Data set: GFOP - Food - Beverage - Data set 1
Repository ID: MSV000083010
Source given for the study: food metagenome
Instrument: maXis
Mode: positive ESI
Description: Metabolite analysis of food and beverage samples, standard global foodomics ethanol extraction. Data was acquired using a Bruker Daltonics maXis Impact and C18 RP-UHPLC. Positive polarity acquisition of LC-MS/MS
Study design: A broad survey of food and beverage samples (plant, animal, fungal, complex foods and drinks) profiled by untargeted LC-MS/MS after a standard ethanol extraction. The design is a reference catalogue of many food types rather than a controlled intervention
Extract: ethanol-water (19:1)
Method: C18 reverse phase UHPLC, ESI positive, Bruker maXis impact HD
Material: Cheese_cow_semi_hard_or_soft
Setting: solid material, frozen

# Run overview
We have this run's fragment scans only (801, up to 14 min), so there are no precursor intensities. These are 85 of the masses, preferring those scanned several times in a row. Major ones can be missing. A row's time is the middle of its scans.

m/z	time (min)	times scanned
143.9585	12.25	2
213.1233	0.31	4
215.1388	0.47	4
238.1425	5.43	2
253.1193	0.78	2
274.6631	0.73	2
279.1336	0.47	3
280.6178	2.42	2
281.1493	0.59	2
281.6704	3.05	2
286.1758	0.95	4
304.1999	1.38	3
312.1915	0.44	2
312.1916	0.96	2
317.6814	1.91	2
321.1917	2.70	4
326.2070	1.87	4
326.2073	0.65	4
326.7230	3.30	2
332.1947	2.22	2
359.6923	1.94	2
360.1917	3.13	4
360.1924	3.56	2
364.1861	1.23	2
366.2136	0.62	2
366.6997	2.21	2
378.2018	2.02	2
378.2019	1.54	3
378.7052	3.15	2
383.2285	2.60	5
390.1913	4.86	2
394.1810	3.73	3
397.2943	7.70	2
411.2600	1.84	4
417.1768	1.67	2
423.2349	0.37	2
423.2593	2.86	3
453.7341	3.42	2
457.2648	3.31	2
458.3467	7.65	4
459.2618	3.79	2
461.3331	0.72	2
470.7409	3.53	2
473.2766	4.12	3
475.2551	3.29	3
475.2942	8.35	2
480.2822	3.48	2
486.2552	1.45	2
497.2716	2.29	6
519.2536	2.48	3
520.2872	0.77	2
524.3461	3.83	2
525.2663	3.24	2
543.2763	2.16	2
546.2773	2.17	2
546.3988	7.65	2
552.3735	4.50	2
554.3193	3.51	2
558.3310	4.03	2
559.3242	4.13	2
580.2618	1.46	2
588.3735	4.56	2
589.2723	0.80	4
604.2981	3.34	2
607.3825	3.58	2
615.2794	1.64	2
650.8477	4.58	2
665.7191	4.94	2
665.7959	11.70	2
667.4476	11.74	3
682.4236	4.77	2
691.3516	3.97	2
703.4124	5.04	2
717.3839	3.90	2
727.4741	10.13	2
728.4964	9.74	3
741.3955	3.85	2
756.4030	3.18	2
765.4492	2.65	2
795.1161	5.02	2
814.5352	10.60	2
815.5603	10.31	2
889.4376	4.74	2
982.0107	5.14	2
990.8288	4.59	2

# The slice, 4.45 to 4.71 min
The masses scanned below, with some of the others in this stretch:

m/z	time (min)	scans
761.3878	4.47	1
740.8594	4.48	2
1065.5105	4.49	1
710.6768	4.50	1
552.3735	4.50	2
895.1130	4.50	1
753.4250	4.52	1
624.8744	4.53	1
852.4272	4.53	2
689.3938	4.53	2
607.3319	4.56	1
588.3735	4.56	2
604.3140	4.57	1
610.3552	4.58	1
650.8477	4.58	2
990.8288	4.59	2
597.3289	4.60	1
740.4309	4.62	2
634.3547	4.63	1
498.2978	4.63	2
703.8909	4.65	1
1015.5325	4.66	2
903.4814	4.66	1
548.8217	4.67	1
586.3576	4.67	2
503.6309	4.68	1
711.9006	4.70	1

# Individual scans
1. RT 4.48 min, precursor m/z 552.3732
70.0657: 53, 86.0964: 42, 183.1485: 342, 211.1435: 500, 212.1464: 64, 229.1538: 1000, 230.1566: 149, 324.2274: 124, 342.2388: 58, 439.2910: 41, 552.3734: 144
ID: Likely formula C28H49N5O6 ([M+H]+, ion C28H50N5O6+). Class: Carboxylic acids and derivatives.
Fragment ions:
  70.0657 = C4H8N+
  86.0964 = C5H12N+
  183.1485 = C10H19N2O+
  211.1435 = C11H19N2O2+
  229.1538 = C11H21N2O3+
  324.2274 = C17H30N3O3+
  342.2388 = C17H32N3O4+
  439.2910 = C22H39N4O5+
  552.3734 = C28H50N5O6+ (precursor)
Chance of each structure for C28H49N5O6 [M+H]+:
  CC(C)CC(N)C(=O)N1CCCC1C(=O)NC(CC(C)C)C(=O)N1CCCC1C(=O)NC(CC(C)C)C(=O)O (33%)
  CCC(C)C(N)C(=O)N1CCCC1C(=O)NC(C(=O)N1CCCC1C(=O)NC(C(=O)O)C(C)CC)C(C)CC (in silico) (10%)
  none of these (57%)

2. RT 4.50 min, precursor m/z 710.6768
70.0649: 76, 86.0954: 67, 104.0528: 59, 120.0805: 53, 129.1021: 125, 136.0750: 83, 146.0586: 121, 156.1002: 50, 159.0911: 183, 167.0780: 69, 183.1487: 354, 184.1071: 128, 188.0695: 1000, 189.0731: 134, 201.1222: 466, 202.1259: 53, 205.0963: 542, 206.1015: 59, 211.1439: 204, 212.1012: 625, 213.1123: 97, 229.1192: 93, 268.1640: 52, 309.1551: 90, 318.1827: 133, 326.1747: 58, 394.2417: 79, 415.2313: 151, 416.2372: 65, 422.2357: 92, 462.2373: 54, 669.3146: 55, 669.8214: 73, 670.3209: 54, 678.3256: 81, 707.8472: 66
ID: By mass alone: 159.0911 C10H11N2+, 129.1021 C6H13N2O+, 70.0649 C4H8N+. Often a marker: 159.0911 (tryptophan immonium); isomers are possible.

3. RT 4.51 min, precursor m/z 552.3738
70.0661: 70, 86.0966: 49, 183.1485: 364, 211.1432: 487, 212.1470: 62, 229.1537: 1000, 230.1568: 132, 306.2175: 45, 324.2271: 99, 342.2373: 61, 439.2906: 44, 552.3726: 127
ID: Likely formula C28H49N5O6 ([M+H]+, ion C28H50N5O6+).
Fragment ions:
  86.0966 = C5H12N+
  183.1485 = C10H19N2O+
  211.1432 = C11H19N2O2+
  229.1537 = C11H21N2O3+
  306.2175 = C17H28N3O2+
  324.2271 = C17H30N3O3+
  342.2373 = C17H32N3O4+
  439.2906 = C22H39N4O5+
  552.3726 = C28H50N5O6+ (precursor)
Chance of each structure for C28H49N5O6 [M+H]+:
  CC(C)CC(N)C(=O)N1CCCC1C(=O)NC(CC(C)C)C(=O)N1CCCC1C(=O)NC(CC(C)C)C(=O)O (33%)
  CCC(C)C(N)C(=O)N1CCCC1C(=O)NC(C(=O)N1CCCC1C(=O)NC(C(=O)O)C(C)CC)C(C)CC (in silico) (10%)
  none of these (57%)

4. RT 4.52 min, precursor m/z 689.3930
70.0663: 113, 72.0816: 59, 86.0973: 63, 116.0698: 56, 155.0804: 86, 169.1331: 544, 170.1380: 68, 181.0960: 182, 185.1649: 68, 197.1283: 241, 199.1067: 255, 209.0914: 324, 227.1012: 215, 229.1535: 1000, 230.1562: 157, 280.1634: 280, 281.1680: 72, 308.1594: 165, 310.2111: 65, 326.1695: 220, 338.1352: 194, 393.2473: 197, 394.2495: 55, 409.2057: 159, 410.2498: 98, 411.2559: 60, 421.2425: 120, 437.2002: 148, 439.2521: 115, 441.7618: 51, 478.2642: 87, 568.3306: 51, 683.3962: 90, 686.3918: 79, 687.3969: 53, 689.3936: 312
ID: By mass alone: 169.1331 C9H17N2O+, 116.0698 C5H10NO2+.

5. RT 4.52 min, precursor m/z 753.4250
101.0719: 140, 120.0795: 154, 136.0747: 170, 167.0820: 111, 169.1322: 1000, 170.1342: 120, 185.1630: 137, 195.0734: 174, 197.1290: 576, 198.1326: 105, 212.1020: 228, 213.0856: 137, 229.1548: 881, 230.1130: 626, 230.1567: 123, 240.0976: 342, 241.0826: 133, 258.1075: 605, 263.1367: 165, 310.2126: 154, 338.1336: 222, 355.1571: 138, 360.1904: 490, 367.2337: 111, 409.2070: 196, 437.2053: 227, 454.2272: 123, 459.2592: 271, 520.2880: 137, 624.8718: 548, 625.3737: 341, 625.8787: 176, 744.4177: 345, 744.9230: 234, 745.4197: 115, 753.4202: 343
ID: Best formula C42H53FN8O4 as [M+H]+; not identified further.
Fragment ions:
  212.1020 = C9H14N3O3+
  229.1548 = C11H21N2O3+
  230.1130 = C9H16N3O4+
  240.0976 = C10H14N3O4+
  241.0826 = C11H9N6O+
  258.1075 = C8H14N6O4+•
  338.1336 = C24H17FN+
  360.1904 = C19H26N3O4+
  409.2070 = C28H26FN2+
  459.2592 = C25H31N8O+
  753.4202 = C42H54FN8O4+ (precursor)

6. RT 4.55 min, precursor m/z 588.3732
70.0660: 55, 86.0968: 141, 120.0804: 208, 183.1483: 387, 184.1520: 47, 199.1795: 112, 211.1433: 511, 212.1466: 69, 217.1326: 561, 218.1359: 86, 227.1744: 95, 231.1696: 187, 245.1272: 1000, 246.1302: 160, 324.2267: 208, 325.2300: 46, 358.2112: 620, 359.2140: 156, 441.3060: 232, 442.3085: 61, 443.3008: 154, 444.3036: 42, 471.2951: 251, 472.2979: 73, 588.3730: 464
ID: Likely formula C31H49N5O6 ([M+H]+, ion C31H50N5O6+).
Fragment ions:
  70.0660 = C4H8N+
  86.0968 = C5H12N+
  183.1483 = C10H19N2O+
  199.1795 = C11H23N2O+
  211.1433 = C11H19N2O2+
  217.1326 = C13H17N2O+
  227.1744 = C12H23N2O2+
  231.1696 = C11H23N2O3+
  245.1272 = C14H17N2O2+
  324.2267 = C17H30N3O3+
  358.2112 = C20H28N3O3+
  441.3060 = C22H41N4O5+
  443.3008 = C25H39N4O3+
  471.2951 = C26H39N4O4+
  588.3730 = C31H50N5O6+ (precursor)
Chance of each structure for C31H49N5O6 [M+H]+:
  CCC(C)C(NC(=O)C(NC(=O)C1CCCN1C(=O)C(N)Cc1ccccc1)C(C)CC)C(=O)NC(C(=O)O)C(C)C (15%)
  CCC(C)C(NC(=O)C1CCCN1C(=O)C(N)Cc1ccccc1)C(=O)NC(CC(C)C)C(=O)NC(C(=O)O)C(C)C (4%)
  none of these (81%)

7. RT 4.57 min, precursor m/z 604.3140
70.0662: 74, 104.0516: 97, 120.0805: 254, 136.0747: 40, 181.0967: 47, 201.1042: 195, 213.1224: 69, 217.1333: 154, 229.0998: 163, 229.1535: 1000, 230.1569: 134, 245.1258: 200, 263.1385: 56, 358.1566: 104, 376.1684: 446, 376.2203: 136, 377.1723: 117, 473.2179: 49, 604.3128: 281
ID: Likely formula C30H45N5O6S ([M+H]+, ion C30H46N5O6S+).
Fragment ions:
  136.0747 = C8H10NO+
  181.0967 = C9H13N2O2+
  213.1224 = C10H17N2O3+
  217.1333 = C13H17N2O+
  229.0998 = C10H17N2O2S+
  229.1535 = C11H21N2O3+
  263.1385 = C14H19N2O3+
  358.1566 = C19H24N3O2S+
  376.1684 = C19H26N3O3S+
  376.2203 = C26H32S+•
  604.3128 = C30H46N5O6S+ (precursor)

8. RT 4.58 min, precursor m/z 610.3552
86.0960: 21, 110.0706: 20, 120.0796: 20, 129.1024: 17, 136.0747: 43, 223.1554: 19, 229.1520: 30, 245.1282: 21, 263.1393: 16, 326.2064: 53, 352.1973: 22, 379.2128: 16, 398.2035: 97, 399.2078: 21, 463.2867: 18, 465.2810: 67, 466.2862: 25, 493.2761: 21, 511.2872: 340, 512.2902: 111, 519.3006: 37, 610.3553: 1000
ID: Elutes with scan 6, and together they fit one molecule, C31H49N5O6, as [M+H]+ there and [M+Na]+ here. [M+Na]+ of C31H49N5O6; a weak lead is CCC(C)C(NC(=O)C1CCCN1C(=O)C(N)Cc1ccccc1)C(=O)NC(CC(C)C)C(=O)NC(C(=O)O)C(C)C or something close to it. Another ion of the same compound would help confirm this.
Fragment ions:
  86.0960 = C5H12N+
  110.0706 = C5H8N3+
  129.1024 = C6H13N2O+
  136.0747 = C8H10NO+
  223.1554 = C11H19N4O+
  229.1520 = C9H22N2NaO3+
  245.1282 = C14H17N2O2+
  326.2064 = C16H28N3O4+
  352.1973 = C16H26N5O4+
  379.2128 = C22H27N4O2+
  463.2867 = C22H40N4NaO5+
  493.2761 = C26H38N4NaO4+
  511.2872 = C26H40N4NaO5+
  519.3006 = C24H42N5NaO6+•
  610.3553 = C31H49N5NaO6+ (precursor)

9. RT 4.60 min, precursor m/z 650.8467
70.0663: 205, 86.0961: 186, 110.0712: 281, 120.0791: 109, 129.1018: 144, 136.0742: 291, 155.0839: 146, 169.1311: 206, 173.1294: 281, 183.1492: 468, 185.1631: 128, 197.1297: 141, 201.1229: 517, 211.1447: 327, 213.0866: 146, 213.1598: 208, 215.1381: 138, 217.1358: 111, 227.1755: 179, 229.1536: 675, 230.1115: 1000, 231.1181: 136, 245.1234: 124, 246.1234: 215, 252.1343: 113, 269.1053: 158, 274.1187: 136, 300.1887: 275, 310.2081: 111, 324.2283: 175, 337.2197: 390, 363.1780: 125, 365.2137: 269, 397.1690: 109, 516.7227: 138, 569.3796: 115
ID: By mass alone: 129.1018 C6H13N2O+, 110.0712 C5H8N3+, 86.0961 C5H12N+. Often a marker: 110.0712 (histidine immonium), 86.0961 (leucine or isoleucine immonium); isomers are possible.

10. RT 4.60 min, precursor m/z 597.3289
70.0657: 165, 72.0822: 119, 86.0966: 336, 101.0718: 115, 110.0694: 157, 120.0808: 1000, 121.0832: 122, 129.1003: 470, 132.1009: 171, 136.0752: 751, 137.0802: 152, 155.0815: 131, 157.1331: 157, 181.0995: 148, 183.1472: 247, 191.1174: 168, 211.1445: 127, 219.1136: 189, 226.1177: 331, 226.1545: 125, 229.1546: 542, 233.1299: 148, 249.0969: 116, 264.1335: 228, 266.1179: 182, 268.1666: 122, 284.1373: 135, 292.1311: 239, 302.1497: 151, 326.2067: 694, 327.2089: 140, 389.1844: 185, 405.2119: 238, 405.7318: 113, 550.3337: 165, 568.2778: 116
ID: By mass alone: 157.1331 C8H17N2O+, 155.0815 C7H11N2O2+, 136.0752 C8H10NO+, 86.0966 C5H12N+. Often a marker: 136.0752 (tyrosine immonium), 86.0966 (leucine or isoleucine immonium); isomers are possible.

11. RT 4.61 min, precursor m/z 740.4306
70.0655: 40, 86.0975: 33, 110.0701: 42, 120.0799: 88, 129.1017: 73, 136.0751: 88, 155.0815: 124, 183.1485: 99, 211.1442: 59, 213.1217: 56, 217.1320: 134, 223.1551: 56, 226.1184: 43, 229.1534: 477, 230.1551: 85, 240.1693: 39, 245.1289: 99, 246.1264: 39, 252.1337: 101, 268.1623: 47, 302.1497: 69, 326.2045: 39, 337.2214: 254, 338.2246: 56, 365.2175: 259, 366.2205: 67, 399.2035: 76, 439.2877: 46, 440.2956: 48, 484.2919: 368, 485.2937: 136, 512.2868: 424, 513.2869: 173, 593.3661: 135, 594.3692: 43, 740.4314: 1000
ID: By mass alone: 155.0815 C7H11N2O2+, 136.0751 C8H10NO+, 129.1017 C6H13N2O+, 70.0655 C4H8N+. Often a marker: 136.0751 (tyrosine immonium); isomers are possible.

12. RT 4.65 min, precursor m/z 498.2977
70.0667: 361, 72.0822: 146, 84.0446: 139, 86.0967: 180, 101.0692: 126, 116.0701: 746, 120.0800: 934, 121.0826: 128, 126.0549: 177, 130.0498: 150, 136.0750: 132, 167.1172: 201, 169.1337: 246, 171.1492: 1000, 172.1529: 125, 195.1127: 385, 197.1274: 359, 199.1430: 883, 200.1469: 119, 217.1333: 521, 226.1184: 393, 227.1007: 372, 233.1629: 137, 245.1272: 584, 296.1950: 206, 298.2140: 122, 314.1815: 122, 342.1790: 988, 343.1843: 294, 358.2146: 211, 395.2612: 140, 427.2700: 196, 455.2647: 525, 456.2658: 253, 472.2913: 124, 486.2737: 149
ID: By mass alone: 171.1492 C9H19N2O+, 169.1337 C9H17N2O+, 130.0498 C5H8NO3+, 126.0549 C6H8NO2+, 116.0701 C5H10NO2+, 86.0967 C5H12N+, 84.0446 C4H6NO+. Often a marker: 86.0967 (leucine or isoleucine immonium); isomers are possible.

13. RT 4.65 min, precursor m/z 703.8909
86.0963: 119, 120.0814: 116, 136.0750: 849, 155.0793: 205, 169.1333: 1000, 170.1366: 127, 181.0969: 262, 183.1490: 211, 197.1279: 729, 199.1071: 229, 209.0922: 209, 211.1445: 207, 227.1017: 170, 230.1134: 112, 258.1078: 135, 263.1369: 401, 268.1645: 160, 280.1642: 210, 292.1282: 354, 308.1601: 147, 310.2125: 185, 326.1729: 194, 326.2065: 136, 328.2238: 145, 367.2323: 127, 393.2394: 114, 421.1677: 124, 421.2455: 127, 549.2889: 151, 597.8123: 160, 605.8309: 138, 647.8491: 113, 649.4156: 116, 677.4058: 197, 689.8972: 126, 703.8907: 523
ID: By mass alone: 169.1333 C9H17N2O+, 86.0963 C5H12N+.

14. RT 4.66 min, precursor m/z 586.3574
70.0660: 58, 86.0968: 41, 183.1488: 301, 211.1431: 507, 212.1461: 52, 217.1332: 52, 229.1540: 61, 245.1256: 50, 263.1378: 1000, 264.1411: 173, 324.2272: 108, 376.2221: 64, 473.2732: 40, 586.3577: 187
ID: Likely formula C31H47N5O6 ([M+H]+, ion C31H48N5O6+).
Fragment ions:
  70.0660 = C4H8N+
  86.0968 = C5H12N+
  183.1488 = C10H19N2O+
  211.1431 = C11H19N2O2+
  217.1332 = C13H17N2O+
  229.1540 = C11H21N2O3+
  263.1378 = C14H19N2O3+
  324.2272 = C17H30N3O3+
  376.2221 = C20H30N3O4+
  586.3577 = C31H48N5O6+ (precursor)
Chance of each structure for C31H47N5O6 [M+H]+:
  CC(C)CC(N)C(=O)N1CCCC1C(=O)NC(CC(C)C)C(=O)N1CCCC1C(=O)NC(Cc1ccccc1)C(=O)O (27%)
  CCC(C)C(NC(=O)C1CCCN1C(=O)C(N)CC(C)C)C(=O)N1CCCC1C(=O)NC(Cc1ccccc1)C(=O)O (in silico) (6%)
  CCC(C)C(N)C(=O)N1CCCC1C(=O)NC(CC(C)C)C(=O)N1CCCC1C(=O)NC(Cc1ccccc1)C(=O)O (in silico) (3%)
  none of these (64%)

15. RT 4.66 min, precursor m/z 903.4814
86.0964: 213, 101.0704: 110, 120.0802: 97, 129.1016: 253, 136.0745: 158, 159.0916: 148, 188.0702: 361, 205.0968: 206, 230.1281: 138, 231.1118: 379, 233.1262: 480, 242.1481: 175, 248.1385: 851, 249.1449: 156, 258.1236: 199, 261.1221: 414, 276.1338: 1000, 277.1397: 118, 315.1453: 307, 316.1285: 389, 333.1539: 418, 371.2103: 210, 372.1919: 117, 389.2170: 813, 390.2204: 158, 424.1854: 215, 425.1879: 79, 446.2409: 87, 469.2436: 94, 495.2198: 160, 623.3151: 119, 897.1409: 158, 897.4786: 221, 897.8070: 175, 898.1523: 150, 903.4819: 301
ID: By mass alone: 159.0916 C10H11N2+, 101.0704 C4H9N2O+, 86.0964 C5H12N+. Often a marker: 86.0964 (leucine or isoleucine immonium); isomers are possible.

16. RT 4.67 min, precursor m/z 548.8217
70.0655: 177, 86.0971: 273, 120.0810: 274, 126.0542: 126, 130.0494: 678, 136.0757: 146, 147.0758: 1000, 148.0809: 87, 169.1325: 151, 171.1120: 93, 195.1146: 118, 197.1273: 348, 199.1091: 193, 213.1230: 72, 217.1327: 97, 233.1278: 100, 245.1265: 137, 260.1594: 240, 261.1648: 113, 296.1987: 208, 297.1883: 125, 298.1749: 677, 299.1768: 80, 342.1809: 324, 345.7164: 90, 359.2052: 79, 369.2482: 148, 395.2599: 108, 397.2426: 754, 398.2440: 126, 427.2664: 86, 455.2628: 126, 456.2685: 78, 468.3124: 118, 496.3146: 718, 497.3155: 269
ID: By mass alone: 147.0758 C5H11N2O3+, 136.0757 C8H10NO+, 130.0494 C5H8NO3+, 70.0655 C4H8N+. Often a marker: 70.0655 (proline immonium); isomers are possible.

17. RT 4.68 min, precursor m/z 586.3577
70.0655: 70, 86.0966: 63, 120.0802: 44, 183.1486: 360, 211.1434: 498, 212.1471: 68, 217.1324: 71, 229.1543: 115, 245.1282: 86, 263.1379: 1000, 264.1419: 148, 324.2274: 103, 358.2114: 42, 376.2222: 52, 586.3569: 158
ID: Likely formula C31H47N5O6 ([M+H]+, ion C31H48N5O6+).
Fragment ions:
  70.0655 = C4H8N+
  86.0966 = C5H12N+
  183.1486 = C10H19N2O+
  211.1434 = C11H19N2O2+
  217.1324 = C13H17N2O+
  229.1543 = C11H21N2O3+
  245.1282 = C14H17N2O2+
  263.1379 = C14H19N2O3+
  324.2274 = C17H30N3O3+
  358.2114 = C20H28N3O3+
  376.2222 = C20H30N3O4+
  586.3569 = C31H48N5O6+ (precursor)
Chance of each structure for C31H47N5O6 [M+H]+:
  CC(C)CC(N)C(=O)N1CCCC1C(=O)NC(CC(C)C)C(=O)N1CCCC1C(=O)NC(Cc1ccccc1)C(=O)O (27%)
  CCC(C)C(NC(=O)C1CCCN1C(=O)C(N)CC(C)C)C(=O)N1CCCC1C(=O)NC(Cc1ccccc1)C(=O)O (in silico) (6%)
  CCC(C)C(N)C(=O)N1CCCC1C(=O)NC(CC(C)C)C(=O)N1CCCC1C(=O)NC(Cc1ccccc1)C(=O)O (in silico) (3%)
  none of these (64%)

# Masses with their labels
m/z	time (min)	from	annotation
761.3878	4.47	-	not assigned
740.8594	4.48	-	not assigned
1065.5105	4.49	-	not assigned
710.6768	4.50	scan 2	not assigned
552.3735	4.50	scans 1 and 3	probably C28H49N5O6 [M+H]+
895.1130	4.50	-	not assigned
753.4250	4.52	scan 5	probably C42H53FN8O4 [M+H]+
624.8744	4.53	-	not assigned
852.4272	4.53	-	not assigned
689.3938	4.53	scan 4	not assigned
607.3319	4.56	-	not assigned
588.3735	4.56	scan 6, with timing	probably [M+H]+ of the molecule that gives 610.3552 (C31H49N5O6)
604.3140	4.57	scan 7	probably C30H45N5O6S [M+H]+
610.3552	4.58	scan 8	tentatively CCC(C)C(NC(=O)C1CCCN1C(=O)C(N)Cc1ccccc1)C(=O)NC(CC(C)C)C(=O)NC(C(=O)O)C(C)C or an isomer, C31H49N5O6 [M+Na]+
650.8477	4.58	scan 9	not assigned
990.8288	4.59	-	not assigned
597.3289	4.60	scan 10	not assigned
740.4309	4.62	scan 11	not assigned
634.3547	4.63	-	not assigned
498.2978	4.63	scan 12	not assigned
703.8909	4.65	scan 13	not assigned
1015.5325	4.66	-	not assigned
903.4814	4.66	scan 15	not assigned
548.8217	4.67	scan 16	not assigned
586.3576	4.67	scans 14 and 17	probably C31H47N5O6 [M+H]+
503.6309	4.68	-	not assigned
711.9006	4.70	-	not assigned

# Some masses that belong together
- At 4.58 min, 2 masses probably come from one molecule, tentatively CCC(C)C(NC(=O)C1CCCN1C(=O)C(N)Cc1ccccc1)C(=O)NC(CC(C)C)C(=O)NC(C(=O)O)C(C)C or an isomer (C31H49N5O6): 610.3552 [M+Na]+ and 588.3735 [M+H]+.